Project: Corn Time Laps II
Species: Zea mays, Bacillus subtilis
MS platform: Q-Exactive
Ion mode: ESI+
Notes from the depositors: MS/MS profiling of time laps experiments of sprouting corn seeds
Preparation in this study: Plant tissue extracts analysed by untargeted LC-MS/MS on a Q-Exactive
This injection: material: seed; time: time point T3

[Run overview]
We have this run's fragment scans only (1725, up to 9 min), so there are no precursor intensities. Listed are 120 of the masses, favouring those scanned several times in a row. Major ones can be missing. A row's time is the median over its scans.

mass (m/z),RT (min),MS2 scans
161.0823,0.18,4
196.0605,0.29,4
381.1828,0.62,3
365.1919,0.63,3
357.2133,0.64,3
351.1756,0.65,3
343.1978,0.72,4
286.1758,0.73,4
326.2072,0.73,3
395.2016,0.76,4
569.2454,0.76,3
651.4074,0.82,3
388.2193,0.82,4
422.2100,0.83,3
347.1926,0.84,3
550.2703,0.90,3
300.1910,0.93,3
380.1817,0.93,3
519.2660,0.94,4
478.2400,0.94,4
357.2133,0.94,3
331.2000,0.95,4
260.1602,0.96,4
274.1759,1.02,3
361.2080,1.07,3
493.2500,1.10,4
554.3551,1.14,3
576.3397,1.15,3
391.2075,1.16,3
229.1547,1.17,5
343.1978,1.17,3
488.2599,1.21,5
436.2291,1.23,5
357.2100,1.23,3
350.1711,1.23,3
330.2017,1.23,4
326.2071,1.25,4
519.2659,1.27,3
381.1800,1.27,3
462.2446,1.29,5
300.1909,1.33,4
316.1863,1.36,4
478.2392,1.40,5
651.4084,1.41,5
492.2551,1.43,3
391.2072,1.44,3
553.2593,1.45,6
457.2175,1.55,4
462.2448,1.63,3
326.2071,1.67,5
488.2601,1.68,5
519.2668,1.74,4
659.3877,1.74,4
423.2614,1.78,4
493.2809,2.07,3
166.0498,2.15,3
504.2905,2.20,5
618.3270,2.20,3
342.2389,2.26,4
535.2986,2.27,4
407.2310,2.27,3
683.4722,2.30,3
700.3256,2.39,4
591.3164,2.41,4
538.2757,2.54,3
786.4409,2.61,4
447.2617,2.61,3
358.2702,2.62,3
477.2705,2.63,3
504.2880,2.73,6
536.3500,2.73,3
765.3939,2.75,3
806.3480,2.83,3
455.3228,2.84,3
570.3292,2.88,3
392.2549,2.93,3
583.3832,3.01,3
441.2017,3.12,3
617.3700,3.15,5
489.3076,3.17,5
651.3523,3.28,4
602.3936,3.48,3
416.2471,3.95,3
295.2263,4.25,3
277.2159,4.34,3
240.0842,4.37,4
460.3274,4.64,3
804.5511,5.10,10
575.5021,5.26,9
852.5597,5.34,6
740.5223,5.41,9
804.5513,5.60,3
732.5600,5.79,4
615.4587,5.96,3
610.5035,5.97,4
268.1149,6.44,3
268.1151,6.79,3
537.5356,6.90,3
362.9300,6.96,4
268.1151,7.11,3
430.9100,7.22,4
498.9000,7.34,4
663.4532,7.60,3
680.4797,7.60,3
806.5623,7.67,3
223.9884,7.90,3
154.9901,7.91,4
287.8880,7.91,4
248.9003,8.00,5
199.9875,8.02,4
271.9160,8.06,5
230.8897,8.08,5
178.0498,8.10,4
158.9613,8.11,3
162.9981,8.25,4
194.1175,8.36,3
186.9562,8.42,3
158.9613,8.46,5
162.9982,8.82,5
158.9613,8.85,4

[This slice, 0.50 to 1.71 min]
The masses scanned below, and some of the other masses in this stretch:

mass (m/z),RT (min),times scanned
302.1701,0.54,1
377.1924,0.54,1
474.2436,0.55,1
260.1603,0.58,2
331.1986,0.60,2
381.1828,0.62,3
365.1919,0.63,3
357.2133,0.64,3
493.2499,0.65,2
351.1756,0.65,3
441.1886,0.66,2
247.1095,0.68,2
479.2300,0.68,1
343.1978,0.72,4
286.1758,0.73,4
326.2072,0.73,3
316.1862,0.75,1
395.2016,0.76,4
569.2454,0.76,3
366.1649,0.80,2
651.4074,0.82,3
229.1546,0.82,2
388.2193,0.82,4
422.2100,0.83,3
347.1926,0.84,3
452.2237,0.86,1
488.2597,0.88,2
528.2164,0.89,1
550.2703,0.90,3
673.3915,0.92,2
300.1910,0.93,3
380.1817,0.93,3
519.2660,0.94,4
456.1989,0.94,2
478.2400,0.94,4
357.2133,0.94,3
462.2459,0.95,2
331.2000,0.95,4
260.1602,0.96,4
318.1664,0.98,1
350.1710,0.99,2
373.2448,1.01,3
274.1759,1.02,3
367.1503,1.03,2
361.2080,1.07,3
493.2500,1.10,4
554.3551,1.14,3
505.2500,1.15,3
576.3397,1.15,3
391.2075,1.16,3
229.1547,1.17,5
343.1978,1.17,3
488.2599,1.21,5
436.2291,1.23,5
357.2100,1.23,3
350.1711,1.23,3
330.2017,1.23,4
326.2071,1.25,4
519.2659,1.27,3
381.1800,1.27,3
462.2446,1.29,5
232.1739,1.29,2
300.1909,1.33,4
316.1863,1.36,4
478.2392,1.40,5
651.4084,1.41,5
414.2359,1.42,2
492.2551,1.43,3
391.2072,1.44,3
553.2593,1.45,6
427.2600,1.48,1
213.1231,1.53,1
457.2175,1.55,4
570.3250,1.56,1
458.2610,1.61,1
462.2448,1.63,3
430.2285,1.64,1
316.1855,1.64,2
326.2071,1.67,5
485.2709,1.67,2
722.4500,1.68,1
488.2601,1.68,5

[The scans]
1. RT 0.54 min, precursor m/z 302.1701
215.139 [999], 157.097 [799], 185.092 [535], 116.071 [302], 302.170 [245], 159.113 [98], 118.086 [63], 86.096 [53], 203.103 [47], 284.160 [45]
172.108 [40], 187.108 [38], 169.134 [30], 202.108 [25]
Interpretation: Tentatively Ser-Pro-Val, CC(C)C(NC(=O)C1CCCN1C(=O)C(N)CO)C(=O)O or a related isomer (C13H23N3O5, [M+H]+). Likely class: Carboxylic acids and derivatives.
Annotated peaks: 86.096 = C5H12N+; 116.071 = C5H10NO2+ (C8H14N2O3 lost); 118.086 = C5H12NO2+ (C8H12N2O3 lost); 157.097 = C7H13N2O2+ (C6H11NO3 lost); 159.113 = C7H15N2O2+ (C6H9NO3 lost); 172.108 = C7H14N3O2+ (C6H10O3 lost); 185.092 = C8H13N2O3+ (C5H11NO2 lost); 203.103 = C8H15N2O4+ (C5H9NO lost); 215.139 = C10H19N2O3+ (C3H5NO2 lost); 284.160 = C13H22N3O4+ (H2O lost); 302.170 = C13H24N3O5+ (precursor)

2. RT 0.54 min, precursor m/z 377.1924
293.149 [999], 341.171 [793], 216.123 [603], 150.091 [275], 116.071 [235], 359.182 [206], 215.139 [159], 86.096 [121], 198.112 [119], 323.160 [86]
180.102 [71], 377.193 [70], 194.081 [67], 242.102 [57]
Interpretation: Ion C16H29N2O8+, likely [M+H]+ of C16H28N2O8; structure open. Likely class: Carboxylic acids and derivatives.
Annotated peaks: 86.096 = C5H12N+; 116.071 = C5H10NO2+; 150.091 = C9H12NO+; 180.102 = C10H14NO2+ (C6H15NO6 lost); 194.081 = C10H12NO3+; 198.112 = C10H16NO3+ (C6H13NO5 lost); 215.139 = C10H19N2O3+ (C6H10O5 lost); 216.123 = C10H18NO4+ (C6H11NO4 lost); 242.102 = C11H16NO5+ (C5H13NO3 lost); 293.149 = C15H21N2O4+; 323.160 = C16H23N2O5+ (3 H2O lost); 341.171 = C16H25N2O6+ (2 H2O lost); 359.182 = C16H27N2O7+ (H2O lost); 377.193 = C16H29N2O8+ (precursor)
Possible structures for C16H28N2O8 [M+H]+ (probability): CC(C)C(NCC(=O)C(O)C(O)C(O)CO)C(=O)N1CCCC1C(=O)O (in silico) (0.09); CC(C)C(NCC1(O)OC(CO)C(O)C1O)C(=O)N1CCCC1C(=O)O (in silico) (0.05); none of these (0.86)

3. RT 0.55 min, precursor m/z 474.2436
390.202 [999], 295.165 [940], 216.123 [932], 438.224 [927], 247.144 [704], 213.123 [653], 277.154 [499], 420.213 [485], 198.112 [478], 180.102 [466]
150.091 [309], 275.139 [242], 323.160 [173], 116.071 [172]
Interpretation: Ion C21H36N3O9+, likely [M+H]+ of C21H35N3O9; structure open. A better scan would help confirm this.
Annotated peaks: 116.071 = C5H10NO2+; 150.091 = C9H12NO+; 180.102 = C10H14NO2+; 198.112 = C10H16NO3+; 213.123 = C10H17N2O3+; 216.123 = C10H18NO4+; 247.144 = C14H19N2O2+; 277.154 = C15H21N2O3+ (C6H15NO6 lost); 295.165 = C15H23N2O4+ (C6H13NO5 lost); 323.160 = C16H23N2O5+ (C5H13NO4 lost); 390.202 = C20H28N3O5+; 420.213 = C21H30N3O6+ (3 H2O lost); 438.224 = C21H32N3O7+ (2 H2O lost)
Possible structures for C21H35N3O9 [M+H]+ (probability): CC(C)C(NCC(=O)C(O)C(O)C(O)CO)C(=O)N1CCCC1C(=O)N1CCCC1C(=O)O (in silico) (0.15); none of these (0.85)

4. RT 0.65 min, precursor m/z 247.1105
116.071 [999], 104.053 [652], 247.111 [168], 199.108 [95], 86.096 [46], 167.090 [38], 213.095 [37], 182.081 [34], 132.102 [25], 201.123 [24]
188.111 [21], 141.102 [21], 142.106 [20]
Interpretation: [M+H]+ of C10H18N2O3S; probably Methionylproline, CSCCC(N)C(=O)N1CCCC1C(=O)O or a near isomer.
Annotated peaks: 86.096 = C5H12N+ (C5H7NO3S lost); 104.053 = C4H10NS+ (C6H9NO3 lost); 116.071 = C5H10NO2+ (C5H9NOS lost); 199.108 = C9H15N2O3+ (CH4S lost); 247.111 = C10H19N2O3S+ (precursor)

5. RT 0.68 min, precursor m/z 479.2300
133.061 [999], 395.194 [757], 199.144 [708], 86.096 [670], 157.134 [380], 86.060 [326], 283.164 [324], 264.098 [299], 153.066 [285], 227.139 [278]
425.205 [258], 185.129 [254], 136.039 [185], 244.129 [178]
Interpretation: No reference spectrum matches. Formula: undetermined. Low-mass fragments fit 157.134 C8H17N2O+, 86.096 C5H12N+, 86.060 C4H8NO+. Often a marker: 86.096 (leucine or isoleucine immonium); isomers are possible.

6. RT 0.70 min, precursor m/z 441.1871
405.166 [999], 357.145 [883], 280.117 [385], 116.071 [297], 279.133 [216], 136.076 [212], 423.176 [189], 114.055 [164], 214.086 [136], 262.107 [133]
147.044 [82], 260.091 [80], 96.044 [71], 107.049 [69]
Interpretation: Ion C20H29N2O9+, likely [M+H]+ of C20H28N2O9; structure open.
Annotated peaks: 96.044 = C5H6NO+; 107.049 = C7H7O+; 114.055 = C5H8NO2+; 116.071 = C5H10NO2+; 136.076 = C8H10NO+; 147.044 = C9H7O2+; 214.086 = C13H12NO2+; 260.091 = C14H14NO4+ (C6H15NO5 lost); 262.107 = C14H16NO4+ (C6H13NO5 lost); 279.133 = C14H19N2O4+ (C6H10O5 lost); 280.117 = C14H18NO5+ (C6H11NO4 lost); 357.145 = C19H21N2O5+; 405.166 = C20H25N2O7+ (2 H2O lost); 423.176 = C20H27N2O8+ (H2O lost)
Possible structures for C20H28N2O9 [M+H]+ (probability): O=C(CNC(Cc1ccc(O)cc1)C(=O)N1CCCC1C(=O)O)C(O)C(O)C(O)CO (in silico) (0.09); O=C(O)C1CCCN1C(=O)C(Cc1ccc(O)cc1)NCC1(O)OC(CO)C(O)C1O (in silico) (0.05); none of these (0.86)

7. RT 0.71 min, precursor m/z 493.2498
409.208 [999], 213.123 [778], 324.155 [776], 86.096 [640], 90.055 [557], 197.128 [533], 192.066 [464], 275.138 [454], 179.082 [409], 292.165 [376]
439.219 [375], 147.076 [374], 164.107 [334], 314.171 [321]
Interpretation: Tentative composition C20H37N4O10+.
Annotated peaks: 86.096 = C5H12N+; 90.055 = C3H8NO2+; 147.076 = C5H11N2O3+; 164.107 = C10H14NO+; 179.082 = C9H11N2O2+; 192.066 = C10H10NO3+; 197.128 = C10H17N2O2+; 213.123 = C10H17N2O3+; 314.171 = C14H24N3O5+ (C6H13NO5 lost); 324.155 = C17H24O6+•; 439.219 = C20H31N4O7+ (3 H2O lost)

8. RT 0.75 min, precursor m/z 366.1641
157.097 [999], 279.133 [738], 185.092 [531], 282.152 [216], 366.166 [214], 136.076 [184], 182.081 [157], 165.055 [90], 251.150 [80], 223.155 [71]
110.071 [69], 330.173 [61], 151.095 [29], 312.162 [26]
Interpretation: Tentatively Ser-Pro-Tyr, NC(CO)C(=O)N1CCCC1C(=O)NC(Cc1ccc(O)cc1)C(=O)O or a related isomer (C17H23N3O6, [M+H]+). Likely class: Polypeptides.
Annotated peaks: 110.071 = C5H8N3+; 136.076 = C8H10NO+; 157.097 = C7H13N2O2+; 165.055 = C9H9O3+; 182.081 = C9H12NO3+ (C8H12N2O3 lost); 185.092 = C8H13N2O3+ (C9H11NO3 lost); 279.133 = C14H19N2O4+ (C3H5NO2 lost); 366.166 = C17H24N3O6+ (precursor)

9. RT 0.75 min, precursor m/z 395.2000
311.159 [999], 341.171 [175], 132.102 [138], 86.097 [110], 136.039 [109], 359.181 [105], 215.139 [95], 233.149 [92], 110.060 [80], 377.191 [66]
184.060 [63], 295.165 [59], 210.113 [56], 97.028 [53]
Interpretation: Ion C16H31N2O9+, likely [M+H]+ of C16H30N2O9; structure open. Likely class: Carboxylic acids and derivatives.
Annotated peaks: 86.097 = C5H12N+; 97.028 = C5H5O2+; 110.060 = C6H8NO+; 132.102 = C6H14NO2+; 136.039 = C7H6NO2+; 184.060 = C8H10NO4+; 210.113 = C11H16NO3+; 215.139 = C10H19N2O3+ (C6H12O6 lost); 233.149 = C10H21N2O4+ (C6H10O5 lost); 295.165 = C15H23N2O4+; 311.159 = C15H23N2O5+; 341.171 = C16H25N2O6+ (3 H2O lost); 359.181 = C16H27N2O7+ (2 H2O lost); 377.191 = C16H29N2O8+ (H2O lost)

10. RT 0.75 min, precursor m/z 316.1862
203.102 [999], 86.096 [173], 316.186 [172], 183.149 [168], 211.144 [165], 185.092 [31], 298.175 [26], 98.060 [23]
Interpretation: Tentatively Ile-Pro-Ser, CCC(C)C(N)C(=O)N1CCCC1C(=O)NC(CO)C(=O)O or a related isomer (C14H25N3O5, [M+H]+). Likely class: Polypeptides.
Annotated peaks: 86.096 = C5H12N+; 183.149 = C10H19N2O+ (C4H7NO4 lost); 203.102 = C8H15N2O4+ (C6H11NO lost); 211.144 = C11H19N2O2+ (C3H7NO3 lost); 316.186 = C14H26N3O5+ (precursor)
Possible structures for C14H25N3O5 [M+H]+ (probability): Ile-Pro-Ser, CCC(C)C(N)C(=O)N1CCCC1C(=O)NC(CO)C(=O)O (0.25); Leu-Pro-Ser, CC(C)CC(N)C(=O)N1CCCC1C(=O)NC(CO)C(=O)O (0.20); none of these (0.55)

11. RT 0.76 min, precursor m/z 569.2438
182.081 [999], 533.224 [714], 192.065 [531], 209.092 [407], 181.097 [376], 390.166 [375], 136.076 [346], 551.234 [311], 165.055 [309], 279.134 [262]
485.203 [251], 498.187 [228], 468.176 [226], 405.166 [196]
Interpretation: Ion C25H37N4O11+, likely [M+H]+ of C25H36N4O11; structure open.
Annotated peaks: 136.076 = C8H10NO+; 165.055 = C9H9O3+; 181.097 = C9H13N2O2+; 182.081 = C9H12NO3+; 192.065 = C10H10NO3+; 209.092 = C10H13N2O3+; 279.134 = C14H19N2O4+; 390.166 = C19H24N3O6+ (C6H13NO5 lost); 405.166 = C20H25N2O7+ (C5H12N2O4 lost); 468.176 = C24H26N3O7+; 498.187 = C25H28N3O8+; 533.224 = C25H33N4O9+ (2 H2O lost); 551.234 = C25H35N4O10+ (H2O lost)
Possible structures for C25H36N4O11 [M+H]+ (probability): NC(=O)CCC(NCC(=O)C(O)C(O)C(O)CO)C(=O)N1CCCC1C(=O)NC(Cc1ccc(O)cc1)C(=O)O (in silico) (0.11); none of these (0.89)

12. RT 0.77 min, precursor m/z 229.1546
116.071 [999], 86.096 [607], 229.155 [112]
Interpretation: Ion C11H21N2O3+, likely [M+H]+ of C11H20N2O3; structure open.
Annotated peaks: 86.096 = C5H12N+ (C6H9NO3 lost); 116.071 = C5H10NO2+ (C6H11NO lost); 229.155 = C11H21N2O3+ (precursor)
Possible structures for C11H20N2O3 [M+H]+ (probability): H-Ile-Pro-OH, CCC(C)C(N)C(=O)N1CCCC1C(=O)O (0.29); Leucylproline, CC(C)CC(N)C(=O)N1CCCC1C(=O)O (0.17); none of these (0.54)

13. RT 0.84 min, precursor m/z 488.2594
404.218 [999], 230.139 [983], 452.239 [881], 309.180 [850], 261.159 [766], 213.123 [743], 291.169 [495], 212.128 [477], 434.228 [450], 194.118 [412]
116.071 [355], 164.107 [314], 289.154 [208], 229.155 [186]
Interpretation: Ion C22H38N3O9+, likely [M+H]+ of C22H37N3O9; structure open.
Annotated peaks: 116.071 = C5H10NO2+; 164.107 = C10H14NO+; 194.118 = C11H16NO2+; 212.128 = C11H18NO3+; 213.123 = C10H17N2O3+; 229.155 = C11H21N2O3+; 230.139 = C11H20NO4+; 261.159 = C15H21N2O2+; 291.169 = C16H23N2O3+ (C6H15NO6 lost); 309.180 = C16H25N2O4+ (C6H13NO5 lost); 404.218 = C21H30N3O5+; 434.228 = C22H32N3O6+ (3 H2O lost); 452.239 = C22H34N3O7+ (2 H2O lost)
Possible structures for C22H37N3O9 [M+H]+ (probability): CC(C)CC(NCC(=O)C(O)C(O)C(O)CO)C(=O)N1CCCC1C(=O)N1CCCC1C(=O)O (in silico) (0.09); CCC(C)C(NCC(=O)C(O)C(O)C(O)CO)C(=O)N1CCCC1C(=O)N1CCCC1C(=O)O (in silico) (0.05); none of these (0.86)

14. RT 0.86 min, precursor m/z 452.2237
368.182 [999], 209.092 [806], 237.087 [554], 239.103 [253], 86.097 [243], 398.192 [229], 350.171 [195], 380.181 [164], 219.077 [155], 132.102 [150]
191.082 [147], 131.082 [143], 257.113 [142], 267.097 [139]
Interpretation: Tentative composition C18H34N3O10+. A better scan would help confirm this.
Annotated peaks: 86.097 = C5H12N+; 131.082 = C5H11N2O2+; 132.102 = C6H14NO2+; 191.082 = C10H11N2O2+; 209.092 = C10H13N2O3+; 219.077 = C11H11N2O3+; 237.087 = C11H13N2O4+; 239.103 = C11H15N2O4+; 257.113 = C11H17N2O5+ (C7H17NO5 lost); 350.171 = C17H24N3O5+; 368.182 = C17H26N3O6+; 380.181 = C18H26N3O6+; 398.192 = C18H28N3O7+ (3 H2O lost)

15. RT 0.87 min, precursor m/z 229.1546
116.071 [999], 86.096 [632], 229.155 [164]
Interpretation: Ion C11H21N2O3+, likely [M+H]+ of C11H20N2O3; structure open. Likely class: Carboxylic acids and derivatives.
Annotated peaks: 86.096 = C5H12N+ (C6H9NO3 lost); 116.071 = C5H10NO2+ (C6H11NO lost); 229.155 = C11H21N2O3+ (precursor)
Possible structures for C11H20N2O3 [M+H]+ (probability): H-Ile-Pro-OH, CCC(C)C(N)C(=O)N1CCCC1C(=O)O (0.29); Leucylproline, CC(C)CC(N)C(=O)N1CCCC1C(=O)O (0.17); none of these (0.54)

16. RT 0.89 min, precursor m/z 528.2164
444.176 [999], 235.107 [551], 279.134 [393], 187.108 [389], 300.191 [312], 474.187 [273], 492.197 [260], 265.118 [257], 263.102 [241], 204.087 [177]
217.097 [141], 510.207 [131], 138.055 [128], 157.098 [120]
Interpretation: Tentative composition C21H35N3NaO11+. This ion alone may not settle the call.
Annotated peaks: 138.055 = C7H8NO2+; 157.098 = C7H13N2O2+; 187.108 = C8H15N2O3+; 204.087 = C8H14NO5+; 217.097 = C12H13N2O2+; 235.107 = C12H15N2O3+; 263.102 = C13H15N2O4+; 265.118 = C13H17N2O4+; 279.134 = C14H19N2O4+; 510.207 = C21H33N3NaO10+ (H2O lost)

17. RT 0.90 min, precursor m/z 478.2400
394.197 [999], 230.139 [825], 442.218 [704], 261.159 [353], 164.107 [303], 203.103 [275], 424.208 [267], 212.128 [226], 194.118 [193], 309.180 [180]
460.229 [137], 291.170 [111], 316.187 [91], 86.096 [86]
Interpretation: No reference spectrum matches. Tentative formulas, best first: C20H36N3O10+, score 0.23. Neutral losses: H2O to 460.229, 2 H2O to 442.218, 3 H2O to 424.208. Low-mass fragments fit 164.107 C10H14NO+, 86.096 C5H12N+.

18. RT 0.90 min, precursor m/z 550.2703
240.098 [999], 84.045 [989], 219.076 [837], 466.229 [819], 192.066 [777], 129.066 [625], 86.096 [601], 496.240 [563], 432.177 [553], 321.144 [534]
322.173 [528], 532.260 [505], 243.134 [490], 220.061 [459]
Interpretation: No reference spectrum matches. Tentative formulas, best first: C34H36N3O4+, score 0.17. Neutral losses: H2O to 532.260, 3 H2O to 496.240. Low-mass fragments fit 129.066 C5H9N2O2+, 86.096 C5H12N+, 84.045 C4H6NO+. Often a marker: 86.096 (leucine or isoleucine immonium), 84.045 (glutamate or glutamine fragment); isomers are possible.

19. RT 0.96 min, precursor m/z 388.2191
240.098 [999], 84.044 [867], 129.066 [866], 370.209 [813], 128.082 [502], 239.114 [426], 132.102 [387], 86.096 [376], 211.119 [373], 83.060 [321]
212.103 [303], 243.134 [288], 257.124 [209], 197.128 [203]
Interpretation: Ion C16H30N5O6+, likely [M+H]+ of C16H29N5O6; structure open.
Annotated peaks: 83.060 = C4H7N2+; 84.044 = C4H6NO+; 86.096 = C5H12N+; 128.082 = C5H10N3O+; 129.066 = C5H9N2O2+; 132.102 = C6H14NO2+; 197.128 = C10H17N2O2+ (C6H13N3O4 lost); 211.119 = C9H15N4O2+ (C7H15NO4 lost); 212.103 = C9H14N3O3+ (C7H16N2O3 lost); 239.114 = C10H15N4O3+ (C6H15NO3 lost); 240.098 = C10H14N3O4+ (C6H16N2O2 lost); 243.134 = C11H19N2O4+ (C5H11N3O2 lost); 257.124 = C10H17N4O4+ (C6H13NO2 lost); 370.209 = C16H28N5O5+ (H2O lost)
Possible structures for C16H29N5O6 [M+H]+ (probability): Gln-Gln-Leu, CC(C)CC(NC(=O)C(CCC(N)=O)NC(=O)C(N)CCC(N)=O)C(=O)O (0.28); Gln-Gln-Ile, CCC(C)C(NC(=O)C(CCC(N)=O)NC(=O)C(N)CCC(N)=O)C(=O)O (0.15); none of these (0.57)

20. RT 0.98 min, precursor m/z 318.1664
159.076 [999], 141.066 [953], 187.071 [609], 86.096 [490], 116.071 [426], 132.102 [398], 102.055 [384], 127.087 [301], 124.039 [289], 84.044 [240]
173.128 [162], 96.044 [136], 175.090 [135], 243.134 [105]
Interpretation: Tentatively Gly-Glu-Leu, CC(C)CC(NC(=O)C(CCC(=O)O)NC(=O)CN)C(=O)O or a related isomer (C13H23N3O6, [M+H]+). Likely class: Carboxylic acids and derivatives.
Annotated peaks: 84.044 = C4H6NO+; 86.096 = C5H12N+; 96.044 = C5H6NO+; 102.055 = C4H8NO2+; 116.071 = C5H10NO2+; 124.039 = C6H6NO2+ (C7H18N2O4 lost); 127.087 = C6H11N2O+ (C7H13NO5 lost); 132.102 = C6H14NO2+ (C7H10N2O4 lost); 141.066 = C6H9N2O2+ (C7H15NO4 lost); 159.076 = C6H11N2O3+ (C7H13NO3 lost); 173.128 = C8H17N2O2+ (C5H7NO4 lost); 187.071 = C7H11N2O4+ (C6H13NO2 lost); 243.134 = C11H19N2O4+ (C2H5NO2 lost)
Possible structures for C13H23N3O6 [M+H]+ (probability): Gly-Glu-Leu, CC(C)CC(NC(=O)C(CCC(=O)O)NC(=O)CN)C(=O)O (0.33); Gly-Glu-Ile, CCC(C)C(NC(=O)C(CCC(=O)O)NC(=O)CN)C(=O)O (0.09); none of these (0.58)

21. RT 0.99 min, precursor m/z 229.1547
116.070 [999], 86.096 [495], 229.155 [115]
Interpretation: Ion C11H21N2O3+, likely [M+H]+ of C11H20N2O3; structure open. Likely class: Carboxylic acids and derivatives.
Annotated peaks: 86.096 = C5H12N+ (C6H9NO3 lost); 116.070 = C5H10NO2+ (C6H11NO lost); 229.155 = C11H21N2O3+ (precursor)
Possible structures for C11H20N2O3 [M+H]+ (probability): H-Ile-Pro-OH, CCC(C)C(N)C(=O)N1CCCC1C(=O)O (0.29); Leucylproline, CC(C)CC(N)C(=O)N1CCCC1C(=O)O (0.17); none of these (0.54)

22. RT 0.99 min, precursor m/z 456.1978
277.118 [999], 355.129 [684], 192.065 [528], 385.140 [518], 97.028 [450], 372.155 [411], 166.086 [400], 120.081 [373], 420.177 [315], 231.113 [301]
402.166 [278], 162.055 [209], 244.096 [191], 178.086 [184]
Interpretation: Likely metal adduct ion.

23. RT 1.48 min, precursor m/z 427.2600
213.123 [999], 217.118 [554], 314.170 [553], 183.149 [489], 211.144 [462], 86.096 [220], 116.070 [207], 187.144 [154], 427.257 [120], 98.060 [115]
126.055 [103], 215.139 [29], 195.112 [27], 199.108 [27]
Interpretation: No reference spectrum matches. Formula: undetermined. Low-mass fragments fit 116.070 C5H10NO2+, 86.096 C5H12N+. Often a marker: 86.096 (leucine or isoleucine immonium); isomers are possible.

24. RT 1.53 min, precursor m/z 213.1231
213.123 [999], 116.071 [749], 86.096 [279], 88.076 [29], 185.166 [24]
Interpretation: Ion C10H17N2O3+, likely [M+H]+ of C10H16N2O3; structure open.
Annotated peaks: 86.096 = C5H12N+ (C5H5NO3 lost); 116.071 = C5H10NO2+ (C5H7NO lost); 213.123 = C10H17N2O3+ (precursor)
Possible structures for C10H16N2O3 [M+H]+ (probability): Pro-Pro, O=C(O)C1CCCN1C(=O)C1CCCN1 (0.44); none of these (0.56)

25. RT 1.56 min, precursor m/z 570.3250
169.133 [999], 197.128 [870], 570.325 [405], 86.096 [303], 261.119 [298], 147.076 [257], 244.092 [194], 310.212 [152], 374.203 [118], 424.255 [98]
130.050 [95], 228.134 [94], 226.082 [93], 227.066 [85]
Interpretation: Ion C25H44N7O8+, likely [M+H]+ of C25H43N7O8; structure open. Likely class: Polypeptides.
Annotated peaks: 86.096 = C5H12N+; 130.050 = C5H8NO3+; 147.076 = C5H11N2O3+; 169.133 = C9H17N2O+; 197.128 = C10H17N2O2+; 226.082 = C9H12N3O4+; 227.066 = C9H11N2O5+; 228.134 = C10H18N3O3+; 244.092 = C9H14N3O5+; 261.119 = C9H17N4O5+; 310.212 = C16H28N3O3+; 374.203 = C15H28N5O6+ (C10H16N2O2 lost); 424.255 = C20H34N5O5+ (C5H10N2O3 lost); 570.325 = C25H44N7O8+ (precursor)

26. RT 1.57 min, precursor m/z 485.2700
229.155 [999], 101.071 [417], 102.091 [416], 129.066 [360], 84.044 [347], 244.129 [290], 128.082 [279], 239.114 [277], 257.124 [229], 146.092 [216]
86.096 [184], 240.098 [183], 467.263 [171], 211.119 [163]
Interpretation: Ion C21H37N6O7+, likely [M+H]+ of C21H36N6O7; structure open. Likely class: Polypeptides.
Annotated peaks: 84.044 = C4H6NO+; 86.096 = C5H12N+; 101.071 = C4H9N2O+; 102.091 = C5H12NO+; 128.082 = C5H10N3O+; 129.066 = C5H9N2O2+; 146.092 = C5H12N3O2+; 229.155 = C11H21N2O3+; 240.098 = C10H14N3O4+; 244.129 = C10H18N3O4+; 257.124 = C10H17N4O4+; 467.263 = C21H35N6O6+ (H2O lost)
Possible structures for C21H36N6O7 [M+H]+ (probability): CC(C)CC(NC(=O)C(CCC(N)=O)NC(=O)C(N)CCC(N)=O)C(=O)N1CCCC1C(=O)O (in silico) (0.08); CCC(C)C(NC(=O)C(CCC(N)=O)NC(=O)C(N)CCC(N)=O)C(=O)N1CCCC1C(=O)O (in silico) (0.03); none of these (0.89)

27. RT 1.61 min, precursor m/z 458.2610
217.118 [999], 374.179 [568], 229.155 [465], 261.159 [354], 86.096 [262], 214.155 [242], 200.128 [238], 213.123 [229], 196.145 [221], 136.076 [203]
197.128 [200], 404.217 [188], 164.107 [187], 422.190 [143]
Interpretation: Ion C20H36N5O7+, likely [M+H]+ of C20H35N5O7; structure open.
Annotated peaks: 86.096 = C5H12N+; 136.076 = C8H10NO+; 164.107 = C10H14NO+; 196.145 = C10H18N3O+; 197.128 = C10H17N2O2+; 200.128 = C10H18NO3+; 213.123 = C10H17N2O3+; 214.155 = C10H20N3O2+; 217.118 = C9H17N2O4+; 229.155 = C11H21N2O3+; 261.159 = C15H21N2O2+ (C5H15N3O5 lost); 374.179 = C15H26N4O7+•

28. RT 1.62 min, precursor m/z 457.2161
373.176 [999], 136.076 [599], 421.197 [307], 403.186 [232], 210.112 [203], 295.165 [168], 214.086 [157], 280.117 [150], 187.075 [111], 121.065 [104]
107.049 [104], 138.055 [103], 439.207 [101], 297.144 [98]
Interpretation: Ion C21H33N2O9+, likely [M+H]+ of C21H32N2O9; structure open. Likely class: Carboxylic acids and derivatives.
Annotated peaks: 107.049 = C7H7O+; 121.065 = C8H9O+; 136.076 = C8H10NO+; 138.055 = C7H8NO2+; 187.075 = C12H11O2+; 210.112 = C11H16NO3+; 214.086 = C13H12NO2+; 280.117 = C14H18NO5+ (C7H15NO4 lost); 295.165 = C15H23N2O4+ (C6H10O5 lost); 297.144 = C14H21N2O5+ (C7H12O4 lost); 373.176 = C20H25N2O5+; 403.186 = C21H27N2O6+ (3 H2O lost); 421.197 = C21H29N2O7+ (2 H2O lost); 439.207 = C21H31N2O8+ (H2O lost)

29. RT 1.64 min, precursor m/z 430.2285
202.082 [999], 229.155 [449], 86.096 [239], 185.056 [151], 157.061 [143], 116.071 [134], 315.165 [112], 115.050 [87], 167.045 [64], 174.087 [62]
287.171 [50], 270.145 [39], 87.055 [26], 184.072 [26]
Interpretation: Ion C18H32N5O7+, likely [M+H]+ of C18H31N5O7; structure open.
Annotated peaks: 86.096 = C5H12N+; 115.050 = C4H7N2O2+; 116.071 = C5H10NO2+; 157.061 = C6H9N2O3+; 167.045 = C7H7N2O3+; 174.087 = C6H12N3O3+; 185.056 = C7H9N2O4+; 202.082 = C7H12N3O4+; 229.155 = C11H21N2O3+; 287.171 = C12H23N4O4+ (C6H9NO3 lost); 315.165 = C13H23N4O5+ (C5H9NO2 lost)
Possible structures for C18H31N5O7 [M+H]+ (probability): CC(C)CC(NC(=O)C(CC(N)=O)NC(=O)C(N)CO)C(=O)N1CCCC1C(=O)O (in silico) (0.06); CCC(C)C(NC(=O)C(CC(N)=O)NC(=O)C(N)CO)C(=O)N1CCCC1C(=O)O (in silico) (0.05); none of these (0.89)

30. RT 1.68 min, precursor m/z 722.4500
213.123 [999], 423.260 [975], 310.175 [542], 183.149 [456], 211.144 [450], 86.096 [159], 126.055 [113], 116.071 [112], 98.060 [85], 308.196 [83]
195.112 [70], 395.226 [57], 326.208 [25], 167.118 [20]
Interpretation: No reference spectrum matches. Formula: undetermined. Low-mass fragments fit 116.071 C5H10NO2+, 98.060 C5H8NO+, 86.096 C5H12N+. Often a marker: 86.096 (leucine or isoleucine immonium); isomers are possible.

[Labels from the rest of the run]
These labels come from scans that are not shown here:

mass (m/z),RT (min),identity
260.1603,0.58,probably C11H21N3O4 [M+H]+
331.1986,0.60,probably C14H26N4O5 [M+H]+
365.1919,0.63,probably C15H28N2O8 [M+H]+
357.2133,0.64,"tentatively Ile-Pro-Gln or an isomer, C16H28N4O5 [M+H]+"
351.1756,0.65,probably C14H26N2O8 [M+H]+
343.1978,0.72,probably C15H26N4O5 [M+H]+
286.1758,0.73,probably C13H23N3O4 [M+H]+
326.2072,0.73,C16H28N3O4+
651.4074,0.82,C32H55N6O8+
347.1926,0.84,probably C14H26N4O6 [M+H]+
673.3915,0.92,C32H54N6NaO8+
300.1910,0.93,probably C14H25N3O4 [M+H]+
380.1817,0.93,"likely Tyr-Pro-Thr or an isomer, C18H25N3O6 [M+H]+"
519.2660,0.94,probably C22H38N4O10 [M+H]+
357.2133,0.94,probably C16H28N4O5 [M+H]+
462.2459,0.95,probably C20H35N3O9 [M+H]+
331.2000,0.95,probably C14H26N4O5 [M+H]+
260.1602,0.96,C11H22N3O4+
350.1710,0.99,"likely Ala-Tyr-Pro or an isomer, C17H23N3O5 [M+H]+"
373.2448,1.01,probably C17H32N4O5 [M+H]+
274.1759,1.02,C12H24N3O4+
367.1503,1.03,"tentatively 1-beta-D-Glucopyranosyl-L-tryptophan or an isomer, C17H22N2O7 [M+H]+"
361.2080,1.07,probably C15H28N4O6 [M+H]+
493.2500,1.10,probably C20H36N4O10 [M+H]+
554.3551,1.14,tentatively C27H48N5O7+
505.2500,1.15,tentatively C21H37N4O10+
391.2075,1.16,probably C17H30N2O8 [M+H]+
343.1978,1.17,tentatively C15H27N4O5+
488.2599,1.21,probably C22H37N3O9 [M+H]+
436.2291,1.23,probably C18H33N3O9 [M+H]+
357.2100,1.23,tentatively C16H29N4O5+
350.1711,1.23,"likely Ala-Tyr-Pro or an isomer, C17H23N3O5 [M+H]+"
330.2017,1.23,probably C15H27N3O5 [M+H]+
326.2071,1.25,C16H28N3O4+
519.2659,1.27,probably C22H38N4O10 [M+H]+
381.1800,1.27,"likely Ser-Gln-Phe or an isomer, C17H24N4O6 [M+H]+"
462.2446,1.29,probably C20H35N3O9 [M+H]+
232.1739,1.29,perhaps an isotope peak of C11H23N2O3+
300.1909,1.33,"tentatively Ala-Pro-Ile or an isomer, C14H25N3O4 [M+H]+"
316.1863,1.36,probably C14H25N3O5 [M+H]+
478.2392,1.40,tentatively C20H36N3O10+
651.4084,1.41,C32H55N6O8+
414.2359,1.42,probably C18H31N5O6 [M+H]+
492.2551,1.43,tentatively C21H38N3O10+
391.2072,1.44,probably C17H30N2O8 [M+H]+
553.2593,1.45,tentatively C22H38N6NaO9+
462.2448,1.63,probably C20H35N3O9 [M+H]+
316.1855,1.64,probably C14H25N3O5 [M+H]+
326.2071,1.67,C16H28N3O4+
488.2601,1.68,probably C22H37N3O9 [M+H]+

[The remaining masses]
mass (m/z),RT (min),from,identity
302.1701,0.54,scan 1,"tentatively Ser-Pro-Val or an isomer, C13H23N3O5 [M+H]+"
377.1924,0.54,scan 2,probably C16H28N2O8 [M+H]+
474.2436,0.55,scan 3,probably C21H35N3O9 [M+H]+
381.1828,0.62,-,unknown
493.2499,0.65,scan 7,tentatively C20H37N4O10+
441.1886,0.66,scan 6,probably C20H28N2O9 [M+H]+
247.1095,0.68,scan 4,"likely Methionylproline or an isomer, C10H18N2O3S [M+H]+"
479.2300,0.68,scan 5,unknown
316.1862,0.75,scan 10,"tentatively Ile-Pro-Ser or an isomer, C14H25N3O5 [M+H]+"
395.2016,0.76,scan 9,probably C16H30N2O9 [M+H]+
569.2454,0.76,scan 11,probably C25H36N4O11 [M+H]+
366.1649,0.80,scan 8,"tentatively Ser-Pro-Tyr or an isomer, C17H23N3O6 [M+H]+"
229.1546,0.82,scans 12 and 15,probably C11H20N2O3 [M+H]+
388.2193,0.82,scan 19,probably C16H29N5O6 [M+H]+
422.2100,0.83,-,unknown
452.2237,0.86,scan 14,tentatively C18H34N3O10+
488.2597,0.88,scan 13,probably C22H37N3O9 [M+H]+
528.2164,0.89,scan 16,tentatively C21H35N3NaO11+
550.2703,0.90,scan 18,unknown
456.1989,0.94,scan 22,probably a metal adduct ion
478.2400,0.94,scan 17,unknown
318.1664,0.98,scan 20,"tentatively Gly-Glu-Leu or an isomer, C13H23N3O6 [M+H]+"
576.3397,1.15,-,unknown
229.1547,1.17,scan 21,probably C11H20N2O3 [M+H]+
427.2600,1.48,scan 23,unknown
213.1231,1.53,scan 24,probably C10H16N2O3 [M+H]+
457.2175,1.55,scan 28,probably C21H32N2O9 [M+H]+
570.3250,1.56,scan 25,probably C25H43N7O8 [M+H]+
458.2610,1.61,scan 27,probably C20H35N5O7 [M+H]+
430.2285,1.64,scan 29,probably C18H31N5O7 [M+H]+
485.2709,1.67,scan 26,probably C21H36N6O7 [M+H]+
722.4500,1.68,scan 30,unknown